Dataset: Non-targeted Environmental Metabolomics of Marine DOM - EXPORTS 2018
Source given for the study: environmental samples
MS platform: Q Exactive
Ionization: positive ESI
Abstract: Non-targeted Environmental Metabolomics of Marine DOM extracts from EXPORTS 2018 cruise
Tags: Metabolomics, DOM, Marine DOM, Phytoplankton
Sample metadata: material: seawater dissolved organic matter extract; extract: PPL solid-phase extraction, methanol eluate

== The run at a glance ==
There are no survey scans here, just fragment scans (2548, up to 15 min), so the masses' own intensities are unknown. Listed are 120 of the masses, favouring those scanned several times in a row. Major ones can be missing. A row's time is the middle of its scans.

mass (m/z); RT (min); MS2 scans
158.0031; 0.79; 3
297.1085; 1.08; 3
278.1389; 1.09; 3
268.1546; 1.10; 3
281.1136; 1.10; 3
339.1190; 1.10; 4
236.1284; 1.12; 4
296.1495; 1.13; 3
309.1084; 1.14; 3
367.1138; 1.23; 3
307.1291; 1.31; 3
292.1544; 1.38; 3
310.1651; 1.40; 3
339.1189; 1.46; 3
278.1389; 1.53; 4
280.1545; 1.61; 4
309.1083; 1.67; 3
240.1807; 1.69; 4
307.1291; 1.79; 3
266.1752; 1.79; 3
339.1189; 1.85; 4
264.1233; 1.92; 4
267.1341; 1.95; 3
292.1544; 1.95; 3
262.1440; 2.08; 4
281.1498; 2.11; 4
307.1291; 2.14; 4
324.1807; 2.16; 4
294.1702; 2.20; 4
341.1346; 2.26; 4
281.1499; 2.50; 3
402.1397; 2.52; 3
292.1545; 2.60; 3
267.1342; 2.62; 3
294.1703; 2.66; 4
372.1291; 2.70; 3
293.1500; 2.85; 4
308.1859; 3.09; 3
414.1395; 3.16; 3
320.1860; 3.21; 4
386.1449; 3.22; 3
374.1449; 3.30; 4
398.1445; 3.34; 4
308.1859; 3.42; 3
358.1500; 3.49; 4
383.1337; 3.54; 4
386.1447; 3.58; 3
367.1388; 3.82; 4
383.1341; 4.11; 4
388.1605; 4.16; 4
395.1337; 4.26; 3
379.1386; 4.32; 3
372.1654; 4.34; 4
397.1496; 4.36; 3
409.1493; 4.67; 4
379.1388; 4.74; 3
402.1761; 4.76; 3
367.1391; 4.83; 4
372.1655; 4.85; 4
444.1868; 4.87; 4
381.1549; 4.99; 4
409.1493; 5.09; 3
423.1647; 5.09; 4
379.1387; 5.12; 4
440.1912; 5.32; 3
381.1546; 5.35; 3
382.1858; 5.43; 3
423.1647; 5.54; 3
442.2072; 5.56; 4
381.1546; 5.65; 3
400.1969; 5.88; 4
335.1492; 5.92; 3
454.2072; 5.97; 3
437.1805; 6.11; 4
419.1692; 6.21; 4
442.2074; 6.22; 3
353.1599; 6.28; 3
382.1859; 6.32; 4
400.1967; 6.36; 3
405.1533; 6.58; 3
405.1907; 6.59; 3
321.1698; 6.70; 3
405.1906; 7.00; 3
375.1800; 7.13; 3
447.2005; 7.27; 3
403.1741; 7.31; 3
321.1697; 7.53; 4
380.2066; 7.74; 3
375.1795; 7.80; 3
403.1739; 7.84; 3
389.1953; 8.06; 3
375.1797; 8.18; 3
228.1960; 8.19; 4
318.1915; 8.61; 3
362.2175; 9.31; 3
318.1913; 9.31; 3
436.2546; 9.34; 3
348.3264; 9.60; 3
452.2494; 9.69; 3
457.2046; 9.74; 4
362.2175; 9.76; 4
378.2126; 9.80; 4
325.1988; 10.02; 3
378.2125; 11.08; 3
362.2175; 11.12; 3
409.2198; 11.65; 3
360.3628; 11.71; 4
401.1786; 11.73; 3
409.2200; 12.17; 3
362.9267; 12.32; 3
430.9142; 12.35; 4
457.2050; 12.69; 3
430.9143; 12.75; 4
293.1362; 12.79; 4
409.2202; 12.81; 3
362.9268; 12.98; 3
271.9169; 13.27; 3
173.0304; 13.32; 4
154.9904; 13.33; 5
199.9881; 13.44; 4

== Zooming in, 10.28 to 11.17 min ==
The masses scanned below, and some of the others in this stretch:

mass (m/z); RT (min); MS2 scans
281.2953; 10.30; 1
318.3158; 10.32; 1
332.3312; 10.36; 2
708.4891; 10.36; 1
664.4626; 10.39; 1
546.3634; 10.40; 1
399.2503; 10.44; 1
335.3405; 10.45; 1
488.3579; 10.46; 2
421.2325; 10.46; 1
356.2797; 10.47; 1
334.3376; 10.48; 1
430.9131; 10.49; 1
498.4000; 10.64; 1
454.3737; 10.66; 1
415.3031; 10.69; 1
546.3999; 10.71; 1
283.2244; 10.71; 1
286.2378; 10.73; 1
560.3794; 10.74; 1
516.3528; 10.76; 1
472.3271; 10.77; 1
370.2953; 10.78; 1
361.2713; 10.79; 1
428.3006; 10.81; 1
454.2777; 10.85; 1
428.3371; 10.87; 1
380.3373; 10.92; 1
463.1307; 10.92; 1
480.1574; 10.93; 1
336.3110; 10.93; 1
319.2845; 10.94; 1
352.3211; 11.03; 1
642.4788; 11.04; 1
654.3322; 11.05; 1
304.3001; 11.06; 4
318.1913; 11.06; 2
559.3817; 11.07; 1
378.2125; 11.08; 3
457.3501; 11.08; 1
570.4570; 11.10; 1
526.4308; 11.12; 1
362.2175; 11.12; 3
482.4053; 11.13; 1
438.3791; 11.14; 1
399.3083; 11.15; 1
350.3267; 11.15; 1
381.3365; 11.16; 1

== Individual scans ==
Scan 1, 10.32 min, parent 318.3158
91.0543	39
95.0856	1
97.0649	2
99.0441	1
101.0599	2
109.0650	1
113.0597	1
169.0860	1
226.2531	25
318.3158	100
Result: Likely Benzalkonium, CCCCCCCCCCCCC[N+](C)(C)Cc1ccccc1 or a close isomer (C22H40N, [M]+). Confidence 0.79. Class: Benzene and substituted derivatives.
Peaks:
- 318.3158 C22H40N+ (precursor)
- 226.2531 C15H32N+ (loss of C7H8)
- 91.0543 C7H7+

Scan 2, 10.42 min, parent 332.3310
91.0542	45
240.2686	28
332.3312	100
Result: Benzyl-dimethyl-tetradecylammonium, CCCCCCCCCCCCCC[N+](C)(C)Cc1ccccc1 or a close isomer (C23H42N, [M]+). Confidence 0.97.
Peaks:
- 332.3312 C23H42N+ (precursor)
- 240.2686 C16H34N+ (loss of C7H8)
- 91.0542 C7H7+

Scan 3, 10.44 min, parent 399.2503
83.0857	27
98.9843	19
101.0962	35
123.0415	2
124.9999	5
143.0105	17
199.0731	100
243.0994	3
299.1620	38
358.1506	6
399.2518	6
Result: [M+H]+, C18H39O7P, CCCCOCCOP(=O)(OCCOCCCC)OCCOCCCC, Tri(butoxyethyl)phosphate [level 2] No standard was run, so an isomer is possible.
Peaks:
- 399.2518 C18H40O7P+ (precursor)
- 299.1620 C12H28O6P+ from *OP(=O)(OCCOCCCC)OCCOCCCC
- 243.0994 C8H20O6P+
- 199.0731 C6H16O5P+
- 143.0105 C2H8O5P+
- 124.9999 C2H6O4P+
- 101.0962 C6H13O+ from *CCOCCCC
- 98.9843 H4O4P+
- 83.0857 C6H11+

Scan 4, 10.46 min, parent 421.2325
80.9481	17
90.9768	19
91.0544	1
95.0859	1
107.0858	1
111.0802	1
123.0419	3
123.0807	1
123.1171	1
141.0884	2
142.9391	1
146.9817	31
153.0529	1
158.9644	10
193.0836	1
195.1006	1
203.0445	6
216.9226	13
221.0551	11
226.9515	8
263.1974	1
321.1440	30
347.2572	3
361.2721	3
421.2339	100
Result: Elutes with scan 3, and together they fit one molecule, C18H39O7P, as [M+H]+ there and [M+Na]+ here. [M+Na]+ of C18H39O7P, probably Tri(butoxyethyl)phosphate, CCCCOCCOP(=O)(OCCOCCCC)OCCOCCCC. Confidence 0.87. Class: Organic phosphoric acids and derivatives.
Peaks:
- 421.2339 C18H39NaO7P+ (precursor)
- 321.1440 C12H27NaO6P+
- 221.0551 C6H15NaO5P+
- 203.0445 C6H13NaO4P+
- 146.9817 C2H5NaO4P+
- 141.0884 C6H14NaO2+
- 123.1171 C9H15+
- 123.0807 C8H11O+
- 95.0859 C7H11+
Ranked candidates for C18H39O7P [M+Na]+:
- Tri(butoxyethyl)phosphate, CCCCOCCOP(=O)(OCCOCCCC)OCCOCCCC 0.87
- none of these 0.13

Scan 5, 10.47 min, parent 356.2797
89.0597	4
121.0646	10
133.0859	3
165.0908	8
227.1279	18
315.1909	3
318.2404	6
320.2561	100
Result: Composition C20H38NO4+; not identified further.

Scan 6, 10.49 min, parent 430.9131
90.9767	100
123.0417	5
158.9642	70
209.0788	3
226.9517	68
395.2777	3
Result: Likely salt cluster ion. Confidence 0.80.

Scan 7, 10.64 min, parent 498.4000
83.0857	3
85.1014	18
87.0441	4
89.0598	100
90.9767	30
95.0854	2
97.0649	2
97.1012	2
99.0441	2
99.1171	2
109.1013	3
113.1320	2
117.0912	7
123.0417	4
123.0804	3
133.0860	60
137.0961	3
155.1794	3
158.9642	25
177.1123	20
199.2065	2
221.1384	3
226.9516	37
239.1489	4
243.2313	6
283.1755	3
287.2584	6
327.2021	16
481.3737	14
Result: Tentatively CCCCCCCCCCCOCCOCCOCCOCCOCCOCCOCCO or a related isomer (C25H52O8, [M+NH4]+). Confidence 0.66. Class: Organooxygen compounds.
Peaks:
- 481.3737 C25H53O8+ (loss of NH3)
- 327.2021 C14H31O8+
- 243.2313 C15H31O2+
- 177.1123 C8H17O4+
- 133.0860 C6H13O3+
- 117.0912 C6H13O2+
- 89.0598 C4H9O2+
- 85.1014 C6H13+

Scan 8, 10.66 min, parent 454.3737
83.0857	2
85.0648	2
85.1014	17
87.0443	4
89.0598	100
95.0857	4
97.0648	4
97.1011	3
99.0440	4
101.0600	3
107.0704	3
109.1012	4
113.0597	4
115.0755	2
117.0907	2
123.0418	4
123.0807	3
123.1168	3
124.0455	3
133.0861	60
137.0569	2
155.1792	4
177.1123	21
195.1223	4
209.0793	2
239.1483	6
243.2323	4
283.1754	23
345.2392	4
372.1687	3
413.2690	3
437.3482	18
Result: Tentatively CCCCCCCCCCCOCCOCCOCCOCCOCCOCCO or a related isomer (C23H48O7, [M+NH4]+). Confidence 0.65. Class: Organooxygen compounds.
Peaks:
- 437.3482 C23H49O7+ (loss of NH3)
- 283.1754 C12H27O7+
- 239.1483 C10H23O6+
- 177.1123 C8H17O4+
- 155.1792 C11H23+
- 133.0861 C6H13O3+
- 99.0440 C5H7O2+
- 97.0648 C6H9O+
- 95.0857 C7H11+
- 89.0598 C4H9O2+
- 85.1014 C6H13+

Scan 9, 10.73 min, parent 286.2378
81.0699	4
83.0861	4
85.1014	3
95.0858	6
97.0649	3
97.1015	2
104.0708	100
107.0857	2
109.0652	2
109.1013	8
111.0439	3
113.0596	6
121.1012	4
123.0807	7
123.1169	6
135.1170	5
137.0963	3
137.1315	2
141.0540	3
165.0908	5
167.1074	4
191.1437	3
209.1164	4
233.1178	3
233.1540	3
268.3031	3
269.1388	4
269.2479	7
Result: Composition C16H32NO3+; not identified further. Confidence 1.00.
Peaks:
- 135.1170 C10H15+
- 123.1169 C9H15+
- 123.0807 C8H11O+
- 113.0596 C6H9O2+
- 109.1013 C8H13+
- 104.0708 C4H10NO2+
- 95.0858 C7H11+

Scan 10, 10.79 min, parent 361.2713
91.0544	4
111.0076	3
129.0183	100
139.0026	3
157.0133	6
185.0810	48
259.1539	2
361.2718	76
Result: Composition C21H38NaO3+; not identified further. This ion alone may not settle the call. Much of the strong signal is not assigned to this ion.

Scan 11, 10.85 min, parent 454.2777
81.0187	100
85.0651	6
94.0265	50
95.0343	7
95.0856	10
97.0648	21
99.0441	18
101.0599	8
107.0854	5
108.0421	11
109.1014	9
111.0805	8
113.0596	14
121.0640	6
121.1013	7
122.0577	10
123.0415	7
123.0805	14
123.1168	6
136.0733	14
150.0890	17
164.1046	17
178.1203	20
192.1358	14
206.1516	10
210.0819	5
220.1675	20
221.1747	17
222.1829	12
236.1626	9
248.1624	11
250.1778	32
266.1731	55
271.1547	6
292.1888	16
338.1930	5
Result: Ion formula probably C22H41NNaO7+. Confidence 0.59.
Peaks:
- 292.1888 C15H27NNaO3+
- 271.1547 C14H23O5+
- 266.1731 C13H25NNaO3+
- 250.1778 C13H25NNaO2+
- 248.1624 C13H23NNaO2+
- 236.1626 C12H23NNaO2+
- 222.1829 C12H25NNaO+
- 221.1747 C11H25O4+
- 220.1675 C12H23NNaO+
- 206.1516 C11H21NNaO+
- 192.1358 C10H19NNaO+
- 178.1203 C9H17NNaO+
- 164.1046 C8H15NNaO+
- 150.0890 C7H13NNaO+
- 136.0733 C6H11NNaO+
- 123.1168 C9H15+
- 123.0805 C8H11O+
- 123.0415 C5H8NaO2+
- 122.0577 C5H9NNaO+
- 121.1013 C9H13+
- 121.0640 C8H9O+
- 113.0596 C6H9O2+
- 111.0805 C7H11O+
- 109.1014 C8H13+
- 108.0421 C4H7NNaO+
- 107.0854 C8H11+
- 101.0599 C5H9O2+
- 99.0441 C5H7O2+
- 97.0648 C6H9O+
- 95.0856 C7H11+
- 95.0343 C2H7O4+
- 94.0265 C3H5NNaO+
- 85.0651 C5H9O+

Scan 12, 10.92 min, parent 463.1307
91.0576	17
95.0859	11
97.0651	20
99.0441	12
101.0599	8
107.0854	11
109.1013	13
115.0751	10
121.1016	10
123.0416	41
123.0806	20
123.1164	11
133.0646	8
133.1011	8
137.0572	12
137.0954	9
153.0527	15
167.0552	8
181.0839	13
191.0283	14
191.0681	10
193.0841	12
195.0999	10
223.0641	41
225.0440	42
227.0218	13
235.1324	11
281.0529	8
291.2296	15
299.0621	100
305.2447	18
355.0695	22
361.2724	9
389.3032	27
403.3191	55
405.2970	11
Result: Likely siloxane background ion. Confidence 0.75.

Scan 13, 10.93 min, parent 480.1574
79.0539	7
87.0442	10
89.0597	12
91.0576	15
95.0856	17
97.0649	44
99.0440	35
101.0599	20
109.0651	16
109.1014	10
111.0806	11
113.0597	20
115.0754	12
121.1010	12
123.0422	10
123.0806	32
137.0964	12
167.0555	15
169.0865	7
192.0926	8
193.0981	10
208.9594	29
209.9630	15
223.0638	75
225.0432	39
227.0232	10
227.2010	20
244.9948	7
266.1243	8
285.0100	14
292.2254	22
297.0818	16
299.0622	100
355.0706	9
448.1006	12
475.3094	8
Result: Likely siloxane background ion. Confidence 0.65.

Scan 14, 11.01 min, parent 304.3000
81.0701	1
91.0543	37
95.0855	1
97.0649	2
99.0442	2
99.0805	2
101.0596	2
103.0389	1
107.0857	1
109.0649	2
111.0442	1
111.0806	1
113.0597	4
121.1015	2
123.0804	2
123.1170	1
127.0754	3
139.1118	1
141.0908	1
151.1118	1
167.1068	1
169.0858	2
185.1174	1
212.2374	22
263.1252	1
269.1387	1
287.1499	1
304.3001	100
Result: Composition C21H38N+; not identified further. Confidence 0.96. Class: Benzene and substituted derivatives. This scan alone may not settle the call.
Peaks:
- 304.3001 C21H38N+ (precursor)
- 212.2374 C14H30N+ (loss of C7H8)
- 121.1015 C9H13+
- 91.0543 C7H7+

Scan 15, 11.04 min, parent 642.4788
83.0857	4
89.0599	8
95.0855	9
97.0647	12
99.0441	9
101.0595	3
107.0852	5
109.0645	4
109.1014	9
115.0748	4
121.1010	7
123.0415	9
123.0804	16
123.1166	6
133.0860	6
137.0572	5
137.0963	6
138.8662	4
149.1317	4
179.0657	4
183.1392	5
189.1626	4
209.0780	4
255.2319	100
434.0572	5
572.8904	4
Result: Likely formula C32H64O11 ([M+NH4]+, ion C32H68NO11+). Confidence 0.84.
Peaks:
- 255.2319 C16H31O2+
- 137.0963 C9H13O+
- 133.0860 C6H13O3+
- 123.1166 C9H15+
- 123.0804 C8H11O+
- 121.1010 C9H13+
- 109.1014 C8H13+
- 109.0645 C7H9O+
- 107.0852 C8H11+
- 99.0441 C5H7O2+
- 97.0647 C6H9O+
- 95.0855 C7H11+
- 89.0599 C4H9O2+
- 83.0857 C6H11+
Ranked candidates for C32H64O11 [M+NH4]+:
- CCCCCCCCCCCCCC(=O)OCCOCCOCCOCCOCCOCCOCCOCCOCCO 0.46
- none of these 0.54

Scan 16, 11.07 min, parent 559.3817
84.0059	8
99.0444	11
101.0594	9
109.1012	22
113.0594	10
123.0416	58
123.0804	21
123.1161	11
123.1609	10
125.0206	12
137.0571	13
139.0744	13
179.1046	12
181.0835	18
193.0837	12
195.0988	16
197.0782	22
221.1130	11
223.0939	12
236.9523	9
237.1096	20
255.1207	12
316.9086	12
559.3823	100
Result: Tentatively CCCCCCCCCCCCCC(=O)OCCOCCOCCOCCOCCOCCOCCO or a related isomer (C28H56O9, [M+Na]+). This ion alone may not settle the call. Confidence 0.51.
Peaks:
- 559.3823 C28H56NaO9+ (precursor)
- 255.1207 C11H20NaO5+
- 197.0782 C8H14NaO4+
- 195.0988 C9H16NaO3+
- 181.0835 C8H14NaO3+
- 179.1046 C9H16NaO2+
- 137.0571 C6H10NaO2+
- 125.0206 C4H6NaO3+
- 123.1161 C9H15+
- 123.0804 C8H11O+
- 123.0416 C5H8NaO2+
- 113.0594 C6H9O2+
- 109.1012 C8H13+
- 101.0594 C5H9O2+
- 99.0444 C5H7O2+

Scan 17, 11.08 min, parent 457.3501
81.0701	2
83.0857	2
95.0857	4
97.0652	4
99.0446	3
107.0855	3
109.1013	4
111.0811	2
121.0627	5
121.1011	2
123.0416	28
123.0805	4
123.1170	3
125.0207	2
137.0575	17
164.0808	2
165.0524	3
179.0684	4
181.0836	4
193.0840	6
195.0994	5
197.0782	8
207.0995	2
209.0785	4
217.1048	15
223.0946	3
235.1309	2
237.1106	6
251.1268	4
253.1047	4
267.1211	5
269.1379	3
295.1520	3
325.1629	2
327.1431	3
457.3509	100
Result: Ion formula probably C24H50NaO6+. This ion alone may not settle the call. Confidence 0.70.
Peaks:
- 457.3509 C24H50NaO6+ (precursor)
- 217.1048 C8H18NaO5+
- 123.1170 C9H15+
- 123.0805 C8H11O+
- 121.1011 C9H13+
- 111.0811 C7H11O+
- 109.1013 C8H13+
- 107.0855 C8H11+
- 99.0446 C5H7O2+
- 97.0652 C6H9O+
- 95.0857 C7H11+
- 83.0857 C6H11+
- 81.0701 C6H9+

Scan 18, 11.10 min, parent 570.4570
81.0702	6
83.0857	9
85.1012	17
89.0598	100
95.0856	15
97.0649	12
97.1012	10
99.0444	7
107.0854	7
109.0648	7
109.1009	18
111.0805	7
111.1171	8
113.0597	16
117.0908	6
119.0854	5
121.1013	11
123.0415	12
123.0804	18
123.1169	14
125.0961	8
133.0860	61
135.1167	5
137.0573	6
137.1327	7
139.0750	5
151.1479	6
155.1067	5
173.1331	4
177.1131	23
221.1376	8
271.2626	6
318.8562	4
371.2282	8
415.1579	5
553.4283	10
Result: Likely formula C29H60O9 ([M+NH4]+, ion C29H64NO9+). This scan alone may not settle the call. Confidence 0.82.
Peaks:
- 371.2282 C16H35O9+
- 271.2626 C17H35O2+
- 221.1376 C10H21O5+
- 177.1131 C8H17O4+
- 155.1067 C9H15O2+
- 151.1479 C11H19+
- 139.0750 C8H11O2+
- 137.1327 C10H17+
- 135.1167 C10H15+
- 133.0860 C6H13O3+
- 125.0961 C8H13O+
- 123.1169 C9H15+
- 123.0804 C8H11O+
- 121.1013 C9H13+
- 119.0854 C9H11+
- 117.0908 C6H13O2+
- 113.0597 C6H9O2+
- 111.1171 C8H15+
- 111.0805 C7H11O+
- 109.1009 C8H13+
- 109.0648 C7H9O+
- 107.0854 C8H11+
- 99.0444 C5H7O2+
- 97.1012 C7H13+
- 97.0649 C6H9O+
- 95.0856 C7H11+
- 89.0598 C4H9O2+
- 85.1012 C6H13+
- 83.0857 C6H11+
- 81.0702 C6H9+
Ranked candidates for C29H60O9 [M+NH4]+:
- CCCCCCCCCCCC(C)OCCOCCOCCOCCOCCOCCOCCOCCO 0.21
- CCCCCCCCCCCCCOCCOCCOCCOCCOCCOCCOCCOCCO 0.11
- CCCCCCCCCCC(CC)OCCOCCOCCOCCOCCOCCOCCOCCO (in silico) 0.03
- CCCCCCC(CCCCCC)OCCOCCOCCOCCOCCOCCOCCOCCO (in silico) 0.03
- none of these 0.62

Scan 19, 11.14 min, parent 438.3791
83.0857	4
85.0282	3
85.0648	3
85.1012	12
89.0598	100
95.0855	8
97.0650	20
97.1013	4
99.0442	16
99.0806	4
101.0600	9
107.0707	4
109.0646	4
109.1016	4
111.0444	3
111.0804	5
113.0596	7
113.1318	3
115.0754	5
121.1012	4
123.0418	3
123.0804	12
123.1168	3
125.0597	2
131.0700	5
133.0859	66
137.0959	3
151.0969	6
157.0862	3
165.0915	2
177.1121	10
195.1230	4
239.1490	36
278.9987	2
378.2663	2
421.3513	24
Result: Likely formula C23H48O6 ([M+NH4]+, ion C23H52NO6+). Confidence 0.79. Class: Organooxygen compounds.
Peaks:
- 239.1490 C10H23O6+
- 195.1230 C8H19O5+
- 151.0969 C6H15O4+
- 131.0700 C6H11O3+
- 123.0804 C8H11O+
- 115.0754 C6H11O2+
- 113.0596 C6H9O2+
- 111.0804 C7H11O+
- 109.1016 C8H13+
- 101.0600 C5H9O2+
- 99.0442 C5H7O2+
- 97.0650 C6H9O+
- 95.0855 C7H11+
- 85.1012 C6H13+
- 83.0857 C6H11+
Ranked candidates for C23H48O6 [M+NH4]+:
- 2-[2-[2-[2-(2-tridecoxyethoxy)ethoxy]ethoxy]ethoxy]ethanol, CCCCCCCCCCCCCOCCOCCOCCOCCOCCO 0.29
- none of these 0.71

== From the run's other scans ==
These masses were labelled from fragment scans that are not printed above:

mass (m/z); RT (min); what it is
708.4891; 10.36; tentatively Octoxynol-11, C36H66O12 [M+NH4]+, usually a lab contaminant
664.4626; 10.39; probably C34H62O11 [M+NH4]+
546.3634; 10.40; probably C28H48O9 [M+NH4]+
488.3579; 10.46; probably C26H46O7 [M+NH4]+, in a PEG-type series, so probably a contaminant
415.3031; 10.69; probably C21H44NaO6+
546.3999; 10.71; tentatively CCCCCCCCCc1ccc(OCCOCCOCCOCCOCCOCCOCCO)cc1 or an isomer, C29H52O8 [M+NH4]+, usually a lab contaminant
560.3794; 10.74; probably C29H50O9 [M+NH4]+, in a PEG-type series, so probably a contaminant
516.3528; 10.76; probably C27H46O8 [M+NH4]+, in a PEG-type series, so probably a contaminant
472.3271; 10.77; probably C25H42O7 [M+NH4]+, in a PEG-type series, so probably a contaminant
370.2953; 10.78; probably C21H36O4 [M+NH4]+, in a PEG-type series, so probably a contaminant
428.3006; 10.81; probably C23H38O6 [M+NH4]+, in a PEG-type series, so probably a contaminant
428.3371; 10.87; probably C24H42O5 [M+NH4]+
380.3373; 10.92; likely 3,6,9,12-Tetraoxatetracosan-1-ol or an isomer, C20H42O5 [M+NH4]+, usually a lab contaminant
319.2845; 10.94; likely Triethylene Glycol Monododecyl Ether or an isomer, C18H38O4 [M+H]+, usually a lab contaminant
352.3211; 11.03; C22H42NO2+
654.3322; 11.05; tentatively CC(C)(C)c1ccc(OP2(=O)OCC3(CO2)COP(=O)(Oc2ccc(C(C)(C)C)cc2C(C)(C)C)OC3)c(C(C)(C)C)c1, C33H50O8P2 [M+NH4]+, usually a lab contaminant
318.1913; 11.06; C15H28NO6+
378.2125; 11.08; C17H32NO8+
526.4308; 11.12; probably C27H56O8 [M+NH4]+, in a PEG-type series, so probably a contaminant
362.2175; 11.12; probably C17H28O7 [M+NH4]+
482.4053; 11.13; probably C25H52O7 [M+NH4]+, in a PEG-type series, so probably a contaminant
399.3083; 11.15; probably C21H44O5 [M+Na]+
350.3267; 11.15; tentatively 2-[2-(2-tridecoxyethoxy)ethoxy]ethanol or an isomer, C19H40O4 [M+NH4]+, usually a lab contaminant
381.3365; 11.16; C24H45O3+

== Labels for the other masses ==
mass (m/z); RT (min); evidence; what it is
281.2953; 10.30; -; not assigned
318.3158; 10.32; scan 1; likely Benzalkonium or an isomer, C22H40N [M]+, usually a lab contaminant
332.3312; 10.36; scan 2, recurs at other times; Benzyl-dimethyl-tetradecylammonium or an isomer, C23H42N [M]+, usually a lab contaminant (perhaps background, or a peak's tail)
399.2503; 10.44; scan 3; putatively Tri(butoxyethyl)phosphate, C18H39O7P [M+H]+, usually a lab contaminant
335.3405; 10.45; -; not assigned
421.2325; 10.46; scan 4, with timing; probably [M+Na]+ of the molecule that gives 399.2503 (putatively Tri(butoxyethyl)phosphate), usually a lab contaminant
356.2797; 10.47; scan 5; probably C20H38NO4+, in a PEG-type series, so probably a contaminant
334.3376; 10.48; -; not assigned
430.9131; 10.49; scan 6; probably a salt cluster ion
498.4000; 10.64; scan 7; tentatively CCCCCCCCCCCOCCOCCOCCOCCOCCOCCOCCO or an isomer, C25H52O8 [M+NH4]+, usually a lab contaminant
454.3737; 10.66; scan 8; tentatively CCCCCCCCCCCOCCOCCOCCOCCOCCOCCO or an isomer, C23H48O7 [M+NH4]+, usually a lab contaminant
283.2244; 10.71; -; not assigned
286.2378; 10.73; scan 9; C16H32NO3+
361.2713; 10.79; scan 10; probably C21H38NaO3+ (the spectrum may be mixed)
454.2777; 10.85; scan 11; tentatively C22H41NNaO7+
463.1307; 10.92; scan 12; probably a siloxane background ion
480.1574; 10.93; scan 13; probably a siloxane background ion
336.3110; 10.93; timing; probably [M+NH4]+ of the molecule that gives 319.2845 (likely Triethylene Glycol Monododecyl Ether or an isomer), usually a lab contaminant
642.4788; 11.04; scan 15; probably C32H64O11 [M+NH4]+
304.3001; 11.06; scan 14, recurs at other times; probably C21H38N+ (perhaps background, or a peak's tail)
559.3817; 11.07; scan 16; tentatively CCCCCCCCCCCCCC(=O)OCCOCCOCCOCCOCCOCCOCCO or an isomer, C28H56O9 [M+Na]+, usually a lab contaminant
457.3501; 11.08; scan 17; tentatively C24H50NaO6+
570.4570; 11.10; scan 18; probably C29H60O9 [M+NH4]+, in a PEG-type series, so probably a contaminant
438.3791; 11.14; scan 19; probably C23H48O6 [M+NH4]+, in a PEG-type series, so probably a contaminant

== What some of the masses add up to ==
- At 10.44 min, 2 masses probably come from one molecule, putatively Tri(butoxyethyl)phosphate (C18H39O7P), usually a lab contaminant: 399.2503 [M+H]+ and 421.2325 [M+Na]+.
- At 10.94 min, 2 masses probably come from one molecule, likely Triethylene Glycol Monododecyl Ether or an isomer (C18H38O4), usually a lab contaminant: 319.2845 [M+H]+ and 336.3110 [M+NH4]+.